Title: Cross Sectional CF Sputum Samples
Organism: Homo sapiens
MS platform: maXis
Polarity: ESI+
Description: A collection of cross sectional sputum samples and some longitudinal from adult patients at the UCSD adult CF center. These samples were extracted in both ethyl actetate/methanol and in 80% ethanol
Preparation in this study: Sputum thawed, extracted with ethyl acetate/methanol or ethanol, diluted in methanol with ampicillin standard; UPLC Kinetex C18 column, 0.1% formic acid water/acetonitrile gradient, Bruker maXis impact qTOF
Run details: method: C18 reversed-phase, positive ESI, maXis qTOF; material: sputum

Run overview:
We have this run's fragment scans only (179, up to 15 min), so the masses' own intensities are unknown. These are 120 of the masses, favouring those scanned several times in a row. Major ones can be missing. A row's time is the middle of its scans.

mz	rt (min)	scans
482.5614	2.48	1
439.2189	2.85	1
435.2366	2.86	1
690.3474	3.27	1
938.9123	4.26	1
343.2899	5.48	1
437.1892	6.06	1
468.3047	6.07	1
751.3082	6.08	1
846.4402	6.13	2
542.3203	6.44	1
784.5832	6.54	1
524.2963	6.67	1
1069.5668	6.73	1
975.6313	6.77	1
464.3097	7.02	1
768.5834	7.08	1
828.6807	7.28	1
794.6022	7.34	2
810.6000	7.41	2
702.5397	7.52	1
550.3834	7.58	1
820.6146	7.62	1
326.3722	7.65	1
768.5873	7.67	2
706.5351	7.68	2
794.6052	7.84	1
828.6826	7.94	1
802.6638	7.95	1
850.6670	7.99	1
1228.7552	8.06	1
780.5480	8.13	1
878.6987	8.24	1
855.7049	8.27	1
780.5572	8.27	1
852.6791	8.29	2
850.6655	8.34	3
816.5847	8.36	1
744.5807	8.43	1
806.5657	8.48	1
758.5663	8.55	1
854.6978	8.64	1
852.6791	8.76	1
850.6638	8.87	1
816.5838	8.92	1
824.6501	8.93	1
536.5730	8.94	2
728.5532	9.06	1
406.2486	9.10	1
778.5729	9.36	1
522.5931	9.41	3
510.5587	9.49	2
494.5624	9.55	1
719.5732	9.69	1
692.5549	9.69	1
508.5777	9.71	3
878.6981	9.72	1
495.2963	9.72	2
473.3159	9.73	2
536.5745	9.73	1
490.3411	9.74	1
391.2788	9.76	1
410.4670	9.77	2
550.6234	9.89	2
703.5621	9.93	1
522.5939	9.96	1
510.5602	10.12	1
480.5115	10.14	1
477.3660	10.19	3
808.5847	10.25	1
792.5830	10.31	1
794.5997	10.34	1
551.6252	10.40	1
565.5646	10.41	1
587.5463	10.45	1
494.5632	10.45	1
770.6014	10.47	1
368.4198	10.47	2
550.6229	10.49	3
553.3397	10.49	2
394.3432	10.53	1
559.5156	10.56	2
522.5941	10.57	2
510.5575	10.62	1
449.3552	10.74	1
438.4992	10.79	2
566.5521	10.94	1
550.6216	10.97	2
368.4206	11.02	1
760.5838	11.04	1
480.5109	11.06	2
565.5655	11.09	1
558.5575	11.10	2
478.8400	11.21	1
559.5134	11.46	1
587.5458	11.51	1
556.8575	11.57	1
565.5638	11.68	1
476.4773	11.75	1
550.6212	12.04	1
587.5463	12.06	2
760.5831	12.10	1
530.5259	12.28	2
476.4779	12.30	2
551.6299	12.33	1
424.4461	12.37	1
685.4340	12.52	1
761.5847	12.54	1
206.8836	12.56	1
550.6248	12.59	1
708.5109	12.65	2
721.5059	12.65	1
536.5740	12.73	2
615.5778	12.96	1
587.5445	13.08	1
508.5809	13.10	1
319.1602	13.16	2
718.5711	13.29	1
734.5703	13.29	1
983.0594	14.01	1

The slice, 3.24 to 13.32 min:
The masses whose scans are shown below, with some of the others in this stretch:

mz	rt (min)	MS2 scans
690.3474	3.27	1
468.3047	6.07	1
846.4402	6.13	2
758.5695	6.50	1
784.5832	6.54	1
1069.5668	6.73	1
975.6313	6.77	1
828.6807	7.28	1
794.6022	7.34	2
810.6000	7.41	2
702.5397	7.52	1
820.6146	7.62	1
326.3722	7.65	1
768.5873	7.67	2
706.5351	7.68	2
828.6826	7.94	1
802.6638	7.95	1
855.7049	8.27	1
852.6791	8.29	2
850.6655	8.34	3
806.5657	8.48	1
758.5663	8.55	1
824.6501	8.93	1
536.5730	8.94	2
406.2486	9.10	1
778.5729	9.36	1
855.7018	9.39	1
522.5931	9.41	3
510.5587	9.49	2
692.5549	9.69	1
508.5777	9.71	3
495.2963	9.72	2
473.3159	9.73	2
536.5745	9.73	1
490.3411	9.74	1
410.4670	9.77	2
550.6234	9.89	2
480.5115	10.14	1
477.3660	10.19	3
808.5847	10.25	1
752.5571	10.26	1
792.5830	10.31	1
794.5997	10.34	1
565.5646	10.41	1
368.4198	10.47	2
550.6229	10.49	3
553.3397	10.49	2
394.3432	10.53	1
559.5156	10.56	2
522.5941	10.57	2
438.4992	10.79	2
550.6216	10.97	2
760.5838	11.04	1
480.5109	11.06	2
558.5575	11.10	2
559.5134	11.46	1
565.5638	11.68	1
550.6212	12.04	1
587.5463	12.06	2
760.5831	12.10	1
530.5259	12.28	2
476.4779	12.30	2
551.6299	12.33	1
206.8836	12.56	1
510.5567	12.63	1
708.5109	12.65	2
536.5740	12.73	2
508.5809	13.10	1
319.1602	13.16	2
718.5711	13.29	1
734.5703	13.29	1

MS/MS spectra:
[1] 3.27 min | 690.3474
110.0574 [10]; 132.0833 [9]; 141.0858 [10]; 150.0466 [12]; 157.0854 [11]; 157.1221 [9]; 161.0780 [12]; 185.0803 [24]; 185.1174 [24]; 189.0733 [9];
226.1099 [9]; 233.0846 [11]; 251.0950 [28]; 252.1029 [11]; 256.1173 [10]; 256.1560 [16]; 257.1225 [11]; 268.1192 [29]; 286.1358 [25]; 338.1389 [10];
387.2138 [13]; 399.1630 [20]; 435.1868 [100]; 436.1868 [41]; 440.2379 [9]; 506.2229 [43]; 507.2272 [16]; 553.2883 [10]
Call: Formula candidates: C36H52NO12+ 0.19. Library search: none.

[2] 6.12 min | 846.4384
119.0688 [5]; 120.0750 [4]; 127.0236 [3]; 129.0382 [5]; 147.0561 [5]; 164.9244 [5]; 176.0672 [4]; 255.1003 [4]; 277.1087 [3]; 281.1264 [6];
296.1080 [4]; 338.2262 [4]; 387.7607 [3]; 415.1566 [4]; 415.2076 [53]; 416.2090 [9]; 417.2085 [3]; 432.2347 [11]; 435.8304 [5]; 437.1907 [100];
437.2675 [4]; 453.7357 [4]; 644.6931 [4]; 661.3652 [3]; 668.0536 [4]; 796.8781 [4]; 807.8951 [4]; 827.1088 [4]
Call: Ion formula probably C48H64NO12+. Another ion of the same compound would help confirm this. Estimated probability 0.71.
Peak assignments:
- 437.1907 C33H25O+
- 415.2076 C31H27O+
- 296.1080 C21H14NO+
- 255.1003 C16H15O3+

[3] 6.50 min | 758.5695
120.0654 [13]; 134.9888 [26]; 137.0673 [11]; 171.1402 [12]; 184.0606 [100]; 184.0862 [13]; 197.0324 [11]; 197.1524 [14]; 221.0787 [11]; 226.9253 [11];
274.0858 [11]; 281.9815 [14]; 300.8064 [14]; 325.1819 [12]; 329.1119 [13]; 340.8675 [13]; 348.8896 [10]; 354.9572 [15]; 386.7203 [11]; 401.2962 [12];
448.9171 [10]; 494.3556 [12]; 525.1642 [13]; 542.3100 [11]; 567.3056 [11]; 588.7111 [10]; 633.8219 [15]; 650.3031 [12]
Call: Ion formula probably C42H81NO8P+.

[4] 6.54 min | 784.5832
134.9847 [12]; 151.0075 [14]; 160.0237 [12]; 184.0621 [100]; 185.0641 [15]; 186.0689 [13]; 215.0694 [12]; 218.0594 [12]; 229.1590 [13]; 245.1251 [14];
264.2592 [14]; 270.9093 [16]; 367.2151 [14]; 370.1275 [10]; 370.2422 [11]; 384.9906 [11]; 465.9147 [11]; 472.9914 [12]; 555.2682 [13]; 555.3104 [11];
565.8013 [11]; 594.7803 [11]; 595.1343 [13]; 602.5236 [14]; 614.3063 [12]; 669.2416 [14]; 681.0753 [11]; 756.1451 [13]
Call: Ion formula probably C44H83NO8P+.

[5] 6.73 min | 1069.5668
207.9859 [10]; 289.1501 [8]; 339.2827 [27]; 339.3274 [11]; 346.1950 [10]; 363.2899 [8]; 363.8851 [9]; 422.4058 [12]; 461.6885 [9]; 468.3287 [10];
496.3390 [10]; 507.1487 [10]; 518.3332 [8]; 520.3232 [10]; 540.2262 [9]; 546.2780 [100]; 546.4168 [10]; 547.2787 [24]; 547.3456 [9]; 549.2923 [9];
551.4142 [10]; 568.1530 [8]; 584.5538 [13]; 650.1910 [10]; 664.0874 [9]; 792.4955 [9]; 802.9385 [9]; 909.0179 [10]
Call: The ion is C48H92N2NaO18P2+. Another ion of the same compound would help confirm this. Some main peaks are unassigned, so the spectrum may be mixed.

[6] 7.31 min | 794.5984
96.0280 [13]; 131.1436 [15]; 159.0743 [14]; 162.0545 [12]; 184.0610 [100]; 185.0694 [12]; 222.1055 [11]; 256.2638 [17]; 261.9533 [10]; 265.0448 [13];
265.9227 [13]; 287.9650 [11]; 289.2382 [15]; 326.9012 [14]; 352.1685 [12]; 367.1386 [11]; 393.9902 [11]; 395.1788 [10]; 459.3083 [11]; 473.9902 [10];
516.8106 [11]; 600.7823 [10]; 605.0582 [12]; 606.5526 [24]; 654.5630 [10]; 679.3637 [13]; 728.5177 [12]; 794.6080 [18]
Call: Tentatively the lipid PC O-38:5 (C46H84NO7P, [M+H]+). A better scan would help confirm this. Estimated probability 0.65.
Peak assignments:
- 794.6080 C46H85NO7P+ (precursor)
- 289.2382 C16H33O4+
- 256.2638 C16H34NO+
- 185.0694 C8H11NO4+•
- 162.0545 C9H8NO2+
- 131.1436 C8H19O+
- 96.0280 CH6NO4+

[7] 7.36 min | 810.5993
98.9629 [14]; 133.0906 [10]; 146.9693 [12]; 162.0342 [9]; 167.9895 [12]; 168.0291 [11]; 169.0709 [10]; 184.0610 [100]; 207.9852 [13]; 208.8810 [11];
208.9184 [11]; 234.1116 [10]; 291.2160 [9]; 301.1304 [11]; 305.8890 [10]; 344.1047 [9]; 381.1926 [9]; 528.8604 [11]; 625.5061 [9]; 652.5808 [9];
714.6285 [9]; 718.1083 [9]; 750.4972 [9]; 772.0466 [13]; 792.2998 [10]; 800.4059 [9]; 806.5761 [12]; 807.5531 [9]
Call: Ion formula probably C46H85NO8P+. Estimated probability 0.69.
Peak assignments:
- 652.5808 C40H79NO3P+
- 291.2160 C15H31O5+
- 234.1116 C13H16NO3+
- 168.0291 C7H6NO4+

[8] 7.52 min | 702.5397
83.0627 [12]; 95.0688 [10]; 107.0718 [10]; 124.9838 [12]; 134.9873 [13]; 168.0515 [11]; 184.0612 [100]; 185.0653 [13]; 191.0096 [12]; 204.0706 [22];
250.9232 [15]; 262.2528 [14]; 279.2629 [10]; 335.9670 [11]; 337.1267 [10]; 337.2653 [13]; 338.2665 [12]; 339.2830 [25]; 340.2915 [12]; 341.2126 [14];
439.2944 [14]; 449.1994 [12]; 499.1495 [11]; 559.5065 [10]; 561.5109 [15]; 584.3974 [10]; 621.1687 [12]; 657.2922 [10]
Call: Ion formula probably C39H77NO7P+. Estimated probability 0.58.
Peak assignments:
- 559.5065 C37H67O3+
- 341.2126 C22H29O3+
- 338.2665 C20H36NO3+
- 262.2528 C18H32N+
- 191.0096 C6H8O5P+

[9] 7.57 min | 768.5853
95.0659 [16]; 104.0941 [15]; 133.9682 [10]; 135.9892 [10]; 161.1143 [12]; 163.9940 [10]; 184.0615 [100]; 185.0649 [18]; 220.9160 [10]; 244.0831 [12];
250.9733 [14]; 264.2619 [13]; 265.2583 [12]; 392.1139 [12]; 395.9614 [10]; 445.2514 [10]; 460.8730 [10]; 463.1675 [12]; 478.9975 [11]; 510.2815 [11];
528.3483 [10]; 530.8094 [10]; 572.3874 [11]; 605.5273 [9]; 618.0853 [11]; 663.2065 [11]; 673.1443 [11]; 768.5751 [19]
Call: Ion formula probably C44H83NO7P+. A better scan would help confirm this.

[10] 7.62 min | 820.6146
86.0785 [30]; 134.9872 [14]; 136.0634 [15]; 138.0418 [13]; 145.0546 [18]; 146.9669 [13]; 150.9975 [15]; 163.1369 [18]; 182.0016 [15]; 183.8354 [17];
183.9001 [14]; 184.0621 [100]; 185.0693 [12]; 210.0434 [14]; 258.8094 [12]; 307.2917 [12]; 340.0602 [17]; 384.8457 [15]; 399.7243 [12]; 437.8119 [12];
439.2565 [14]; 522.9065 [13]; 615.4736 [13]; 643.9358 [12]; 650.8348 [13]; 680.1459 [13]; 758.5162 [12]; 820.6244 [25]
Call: Ion formula probably C48H87NO7P+. A better scan would help confirm this. Some main peaks are unassigned, so the spectrum may be mixed.

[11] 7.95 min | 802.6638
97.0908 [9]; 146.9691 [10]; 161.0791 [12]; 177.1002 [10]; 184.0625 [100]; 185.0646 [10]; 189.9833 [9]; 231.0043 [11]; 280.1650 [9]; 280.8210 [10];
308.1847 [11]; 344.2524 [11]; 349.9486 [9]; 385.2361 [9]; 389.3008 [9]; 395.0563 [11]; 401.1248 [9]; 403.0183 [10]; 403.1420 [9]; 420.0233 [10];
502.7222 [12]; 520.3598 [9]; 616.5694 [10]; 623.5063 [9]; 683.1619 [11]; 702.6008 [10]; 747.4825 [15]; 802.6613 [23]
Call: Ion formula probably C46H93NO7P+. A better scan would help confirm this. Some main peaks are unassigned, so the spectrum may be mixed.

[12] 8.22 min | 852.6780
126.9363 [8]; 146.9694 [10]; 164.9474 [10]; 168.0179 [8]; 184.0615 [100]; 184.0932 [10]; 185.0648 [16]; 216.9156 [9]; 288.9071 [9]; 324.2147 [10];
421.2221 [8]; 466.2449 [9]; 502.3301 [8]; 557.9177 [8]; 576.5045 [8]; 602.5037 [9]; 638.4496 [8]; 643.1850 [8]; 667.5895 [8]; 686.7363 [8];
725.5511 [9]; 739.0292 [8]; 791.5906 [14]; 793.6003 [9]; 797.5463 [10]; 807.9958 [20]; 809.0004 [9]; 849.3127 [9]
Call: Ion formula probably C50H95NO7P+. A better scan would help confirm this. Estimated probability 0.72.
Peak assignments:
- 725.5511 C42H78O7P+
- 638.4496 C36H65NO6P+
- 502.3301 C26H49NO6P+

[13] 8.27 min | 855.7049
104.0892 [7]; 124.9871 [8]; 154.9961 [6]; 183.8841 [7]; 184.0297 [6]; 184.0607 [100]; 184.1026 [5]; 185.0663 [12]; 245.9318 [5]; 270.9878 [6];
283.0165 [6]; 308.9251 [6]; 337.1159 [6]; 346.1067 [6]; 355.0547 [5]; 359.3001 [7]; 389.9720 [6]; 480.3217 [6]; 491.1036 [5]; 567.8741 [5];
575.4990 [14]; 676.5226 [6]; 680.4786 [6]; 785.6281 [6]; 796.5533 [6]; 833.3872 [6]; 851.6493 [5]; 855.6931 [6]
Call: Tentatively the lipid PC O-42:3 (C50H96NO7P, [M+H]+). The selected precursor is its M+1 isotope peak. Estimated probability 0.61.

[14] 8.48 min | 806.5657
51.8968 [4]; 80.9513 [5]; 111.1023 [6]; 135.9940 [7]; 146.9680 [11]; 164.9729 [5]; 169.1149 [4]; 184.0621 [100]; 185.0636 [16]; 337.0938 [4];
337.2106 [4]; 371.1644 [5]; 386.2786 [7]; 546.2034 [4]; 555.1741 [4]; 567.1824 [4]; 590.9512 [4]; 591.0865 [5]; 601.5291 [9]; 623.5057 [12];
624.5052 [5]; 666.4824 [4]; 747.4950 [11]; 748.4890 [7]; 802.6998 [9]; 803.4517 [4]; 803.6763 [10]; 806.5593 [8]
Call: Ion formula probably C44H82NNaO8P+. Estimated probability 0.58.
Peak assignments:
- 806.5593 C44H82NNaO8P+ (precursor)
- 748.4890 C40H72NNaO8P+ (loss of C4H10)
- 747.4950 C41H73NaO8P+ (loss of C3H9N)
- 624.5052 C35H72NNaO4P+
- 623.5057 C41H67O4+
- 386.2786 C19H42NNaO3P+

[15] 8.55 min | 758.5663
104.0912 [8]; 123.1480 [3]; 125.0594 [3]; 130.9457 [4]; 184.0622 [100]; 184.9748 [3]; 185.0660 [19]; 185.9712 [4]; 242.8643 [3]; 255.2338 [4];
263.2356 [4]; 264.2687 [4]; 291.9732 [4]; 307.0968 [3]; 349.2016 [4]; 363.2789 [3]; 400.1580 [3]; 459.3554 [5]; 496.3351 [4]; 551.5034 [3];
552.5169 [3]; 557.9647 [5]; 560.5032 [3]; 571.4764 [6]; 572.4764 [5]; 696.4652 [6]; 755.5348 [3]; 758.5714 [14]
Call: Ion formula probably C42H81NO8P+. Another ion of the same compound would help confirm this.

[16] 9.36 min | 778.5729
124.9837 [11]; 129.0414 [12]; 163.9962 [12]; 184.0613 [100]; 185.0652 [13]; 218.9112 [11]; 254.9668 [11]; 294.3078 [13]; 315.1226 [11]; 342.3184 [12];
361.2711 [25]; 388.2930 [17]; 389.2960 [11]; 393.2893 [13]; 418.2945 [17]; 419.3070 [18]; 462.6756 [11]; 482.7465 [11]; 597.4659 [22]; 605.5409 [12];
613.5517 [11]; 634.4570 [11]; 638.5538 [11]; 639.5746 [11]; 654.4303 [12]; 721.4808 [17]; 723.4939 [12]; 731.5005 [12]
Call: Ion formula probably C45H81NO7P+. Estimated probability 0.58.
Peak assignments:
- 639.5746 C43H75O3+
- 634.4570 C37H65NO5P+
- 613.5517 C41H73O3+
- 418.2945 C25H40NO4+
- 361.2711 C23H37O3+

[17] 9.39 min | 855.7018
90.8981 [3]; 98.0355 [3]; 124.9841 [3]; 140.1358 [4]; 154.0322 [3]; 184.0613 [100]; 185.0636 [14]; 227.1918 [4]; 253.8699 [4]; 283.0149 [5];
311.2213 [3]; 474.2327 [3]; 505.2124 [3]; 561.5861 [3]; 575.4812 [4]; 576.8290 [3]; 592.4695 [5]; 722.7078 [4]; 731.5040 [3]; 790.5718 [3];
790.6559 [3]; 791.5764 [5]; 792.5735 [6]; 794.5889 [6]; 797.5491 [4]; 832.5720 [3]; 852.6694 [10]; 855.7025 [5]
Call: Tentatively the lipid PC O-42:3 (C50H96NO7P, [M+H]+). The selected precursor is its M+1 isotope peak. Estimated probability 0.58.

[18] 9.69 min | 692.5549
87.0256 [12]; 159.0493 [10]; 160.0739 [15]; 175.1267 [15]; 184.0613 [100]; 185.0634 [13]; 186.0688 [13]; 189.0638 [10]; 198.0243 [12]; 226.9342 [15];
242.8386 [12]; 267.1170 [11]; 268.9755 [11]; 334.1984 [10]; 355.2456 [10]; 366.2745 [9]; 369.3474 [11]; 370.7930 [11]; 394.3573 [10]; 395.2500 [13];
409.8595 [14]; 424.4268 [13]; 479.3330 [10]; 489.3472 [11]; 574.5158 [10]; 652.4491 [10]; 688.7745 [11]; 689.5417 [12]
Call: Ion formula probably C38H79NO7P+. A better scan would help confirm this.

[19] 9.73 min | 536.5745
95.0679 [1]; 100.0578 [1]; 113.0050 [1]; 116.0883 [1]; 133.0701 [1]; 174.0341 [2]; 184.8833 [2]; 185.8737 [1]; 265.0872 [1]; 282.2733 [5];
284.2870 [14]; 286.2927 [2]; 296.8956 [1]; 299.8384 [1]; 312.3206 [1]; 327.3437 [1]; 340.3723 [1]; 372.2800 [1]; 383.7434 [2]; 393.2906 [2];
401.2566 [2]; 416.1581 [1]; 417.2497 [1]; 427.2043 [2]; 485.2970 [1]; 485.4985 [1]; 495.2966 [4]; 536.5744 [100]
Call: Ion formula probably C36H74NO+. A better scan would help confirm this.

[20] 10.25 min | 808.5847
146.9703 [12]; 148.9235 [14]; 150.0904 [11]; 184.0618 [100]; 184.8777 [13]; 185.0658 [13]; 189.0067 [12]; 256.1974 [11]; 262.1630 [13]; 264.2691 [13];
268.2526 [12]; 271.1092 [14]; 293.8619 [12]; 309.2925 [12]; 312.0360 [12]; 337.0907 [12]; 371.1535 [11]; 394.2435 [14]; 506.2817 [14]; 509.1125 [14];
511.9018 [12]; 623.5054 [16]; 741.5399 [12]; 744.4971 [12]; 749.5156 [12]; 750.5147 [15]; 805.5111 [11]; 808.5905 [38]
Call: Losses from the precursor: C3H9N to 749.5156. No formula scored well. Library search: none.

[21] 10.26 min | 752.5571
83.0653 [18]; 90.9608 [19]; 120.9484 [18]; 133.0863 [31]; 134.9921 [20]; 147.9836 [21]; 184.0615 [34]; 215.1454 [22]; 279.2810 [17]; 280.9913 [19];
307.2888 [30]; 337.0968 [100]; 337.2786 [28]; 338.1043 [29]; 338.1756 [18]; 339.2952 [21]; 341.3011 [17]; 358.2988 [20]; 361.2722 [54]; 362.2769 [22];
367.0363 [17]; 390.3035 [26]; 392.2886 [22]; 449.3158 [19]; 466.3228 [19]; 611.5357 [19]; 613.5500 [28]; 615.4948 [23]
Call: Ion formula probably C43H79NO7P+.

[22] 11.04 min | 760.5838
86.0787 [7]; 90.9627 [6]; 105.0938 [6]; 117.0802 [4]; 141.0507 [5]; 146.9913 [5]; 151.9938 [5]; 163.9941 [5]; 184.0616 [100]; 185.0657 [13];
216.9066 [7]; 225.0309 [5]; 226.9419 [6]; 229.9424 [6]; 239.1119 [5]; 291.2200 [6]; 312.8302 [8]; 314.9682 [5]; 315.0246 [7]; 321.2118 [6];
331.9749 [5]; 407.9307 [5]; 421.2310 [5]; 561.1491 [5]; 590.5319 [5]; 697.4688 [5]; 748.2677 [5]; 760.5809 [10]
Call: Ion formula probably C42H83NO8P+. Estimated probability 0.72. Likely class: Glycerophospholipids.
Peak assignments:
- 760.5809 C42H83NO8P+ (precursor)
- 225.0309 C10H10O4P+

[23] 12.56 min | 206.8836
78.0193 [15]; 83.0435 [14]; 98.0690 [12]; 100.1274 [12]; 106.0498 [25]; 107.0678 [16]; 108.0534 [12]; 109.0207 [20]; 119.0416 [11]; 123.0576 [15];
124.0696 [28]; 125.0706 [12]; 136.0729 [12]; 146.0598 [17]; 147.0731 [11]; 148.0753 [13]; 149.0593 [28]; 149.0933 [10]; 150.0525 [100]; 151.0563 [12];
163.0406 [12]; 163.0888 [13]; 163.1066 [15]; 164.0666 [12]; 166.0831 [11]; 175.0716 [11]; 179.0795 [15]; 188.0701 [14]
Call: No formula scored well. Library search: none.

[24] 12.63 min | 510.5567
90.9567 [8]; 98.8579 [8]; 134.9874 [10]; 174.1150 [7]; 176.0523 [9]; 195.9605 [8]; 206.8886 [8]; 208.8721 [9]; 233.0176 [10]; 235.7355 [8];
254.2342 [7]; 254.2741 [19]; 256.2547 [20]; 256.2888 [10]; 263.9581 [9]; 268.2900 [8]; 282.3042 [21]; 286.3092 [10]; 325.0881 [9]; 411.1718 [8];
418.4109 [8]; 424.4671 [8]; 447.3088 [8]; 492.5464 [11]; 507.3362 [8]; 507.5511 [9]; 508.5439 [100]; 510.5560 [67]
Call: Losses from the precursor: H2O to 492.5464. No formula scored well. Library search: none.

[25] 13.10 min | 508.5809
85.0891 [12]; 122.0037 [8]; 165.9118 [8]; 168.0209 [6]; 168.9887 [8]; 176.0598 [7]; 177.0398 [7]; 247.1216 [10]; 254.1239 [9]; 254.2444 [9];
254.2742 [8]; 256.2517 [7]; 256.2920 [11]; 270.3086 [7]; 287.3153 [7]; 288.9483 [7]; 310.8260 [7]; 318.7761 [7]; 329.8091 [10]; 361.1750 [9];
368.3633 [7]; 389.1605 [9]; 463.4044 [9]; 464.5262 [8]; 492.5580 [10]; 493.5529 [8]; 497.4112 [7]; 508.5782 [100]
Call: Ion formula probably C35H74N+.

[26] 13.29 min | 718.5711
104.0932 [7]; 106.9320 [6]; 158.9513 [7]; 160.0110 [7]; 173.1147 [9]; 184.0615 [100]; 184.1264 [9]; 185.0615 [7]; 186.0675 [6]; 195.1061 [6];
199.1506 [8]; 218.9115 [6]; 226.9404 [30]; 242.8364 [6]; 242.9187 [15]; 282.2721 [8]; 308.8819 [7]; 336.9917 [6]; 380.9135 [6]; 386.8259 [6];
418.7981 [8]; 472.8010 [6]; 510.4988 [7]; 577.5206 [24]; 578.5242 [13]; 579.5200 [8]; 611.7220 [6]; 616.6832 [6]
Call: Tentatively the lipid PC O-32:1 (C40H80NO7P, [M+H]+). A better scan would help confirm this. Estimated probability 0.66.
Peak assignments:
- 578.5242 C33H73NO4P+
- 577.5206 C37H69O4+

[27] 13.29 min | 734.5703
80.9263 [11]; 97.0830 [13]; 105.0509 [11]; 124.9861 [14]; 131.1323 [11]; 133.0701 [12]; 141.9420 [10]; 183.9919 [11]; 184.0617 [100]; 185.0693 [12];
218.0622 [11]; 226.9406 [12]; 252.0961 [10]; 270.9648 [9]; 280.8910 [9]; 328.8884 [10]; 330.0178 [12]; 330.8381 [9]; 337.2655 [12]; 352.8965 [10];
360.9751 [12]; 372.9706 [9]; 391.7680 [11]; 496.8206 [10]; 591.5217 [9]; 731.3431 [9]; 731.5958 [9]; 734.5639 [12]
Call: Ion formula probably C40H81NO8P+. Estimated probability 0.73. Likely class: Glycerophospholipids.
Peak assignments:
- 734.5639 C40H81NO8P+ (precursor)
- 185.0693 C8H11NO4+•
- 183.9919 C7H5O4P+•

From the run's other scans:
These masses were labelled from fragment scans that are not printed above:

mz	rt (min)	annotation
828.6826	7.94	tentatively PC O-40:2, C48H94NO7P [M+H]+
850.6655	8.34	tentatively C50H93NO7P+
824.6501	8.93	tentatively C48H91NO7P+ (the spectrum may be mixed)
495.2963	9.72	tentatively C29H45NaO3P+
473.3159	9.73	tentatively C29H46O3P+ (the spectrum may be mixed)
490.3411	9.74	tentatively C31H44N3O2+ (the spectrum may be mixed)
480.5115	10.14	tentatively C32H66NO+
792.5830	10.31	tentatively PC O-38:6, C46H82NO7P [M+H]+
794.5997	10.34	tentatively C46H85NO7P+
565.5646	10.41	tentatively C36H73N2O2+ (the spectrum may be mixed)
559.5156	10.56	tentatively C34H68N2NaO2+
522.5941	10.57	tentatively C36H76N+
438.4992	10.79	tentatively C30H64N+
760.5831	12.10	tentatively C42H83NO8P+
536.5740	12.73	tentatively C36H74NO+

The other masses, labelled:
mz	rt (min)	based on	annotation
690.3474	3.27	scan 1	unknown
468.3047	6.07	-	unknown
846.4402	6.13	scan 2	tentatively C48H64NO12+
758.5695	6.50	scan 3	tentatively C42H81NO8P+
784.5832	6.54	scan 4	tentatively C44H83NO8P+
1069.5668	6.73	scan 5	probably C48H92N2NaO18P2+ (the spectrum may be mixed)
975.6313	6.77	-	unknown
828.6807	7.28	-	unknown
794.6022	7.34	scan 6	tentatively PC O-38:5, C46H84NO7P [M+H]+
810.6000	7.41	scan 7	tentatively C46H85NO8P+
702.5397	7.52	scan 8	tentatively C39H77NO7P+
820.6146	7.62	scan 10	tentatively C48H87NO7P+ (the spectrum may be mixed)
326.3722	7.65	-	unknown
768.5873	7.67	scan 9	tentatively C44H83NO7P+
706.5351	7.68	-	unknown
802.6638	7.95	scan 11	tentatively C46H93NO7P+ (the spectrum may be mixed)
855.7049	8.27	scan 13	perhaps an isotope peak of C50H97NO7P+
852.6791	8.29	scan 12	tentatively C50H95NO7P+
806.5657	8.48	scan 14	tentatively C44H82NNaO8P+
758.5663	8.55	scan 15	tentatively C42H81NO8P+
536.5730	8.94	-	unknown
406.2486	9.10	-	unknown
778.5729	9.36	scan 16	tentatively C45H81NO7P+
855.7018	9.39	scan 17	perhaps an isotope peak of C50H97NO7P+
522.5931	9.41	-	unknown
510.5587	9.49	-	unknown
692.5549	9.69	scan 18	tentatively C38H79NO7P+
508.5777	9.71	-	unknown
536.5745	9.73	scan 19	tentatively C36H74NO+
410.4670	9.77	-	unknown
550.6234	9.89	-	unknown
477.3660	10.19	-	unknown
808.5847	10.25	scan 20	unknown
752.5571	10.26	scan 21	tentatively C43H79NO7P+
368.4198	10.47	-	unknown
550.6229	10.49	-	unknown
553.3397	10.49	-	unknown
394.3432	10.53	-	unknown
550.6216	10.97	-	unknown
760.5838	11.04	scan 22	tentatively C42H83NO8P+
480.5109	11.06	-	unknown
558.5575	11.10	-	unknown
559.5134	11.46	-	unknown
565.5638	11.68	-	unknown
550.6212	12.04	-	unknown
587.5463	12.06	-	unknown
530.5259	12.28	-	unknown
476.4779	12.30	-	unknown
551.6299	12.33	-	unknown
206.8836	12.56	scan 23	unknown
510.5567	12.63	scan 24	unknown
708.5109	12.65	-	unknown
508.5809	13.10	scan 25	tentatively C35H74N+
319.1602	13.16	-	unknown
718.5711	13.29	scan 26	tentatively PC O-32:1, C40H80NO7P [M+H]+
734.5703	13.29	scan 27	tentatively C40H81NO8P+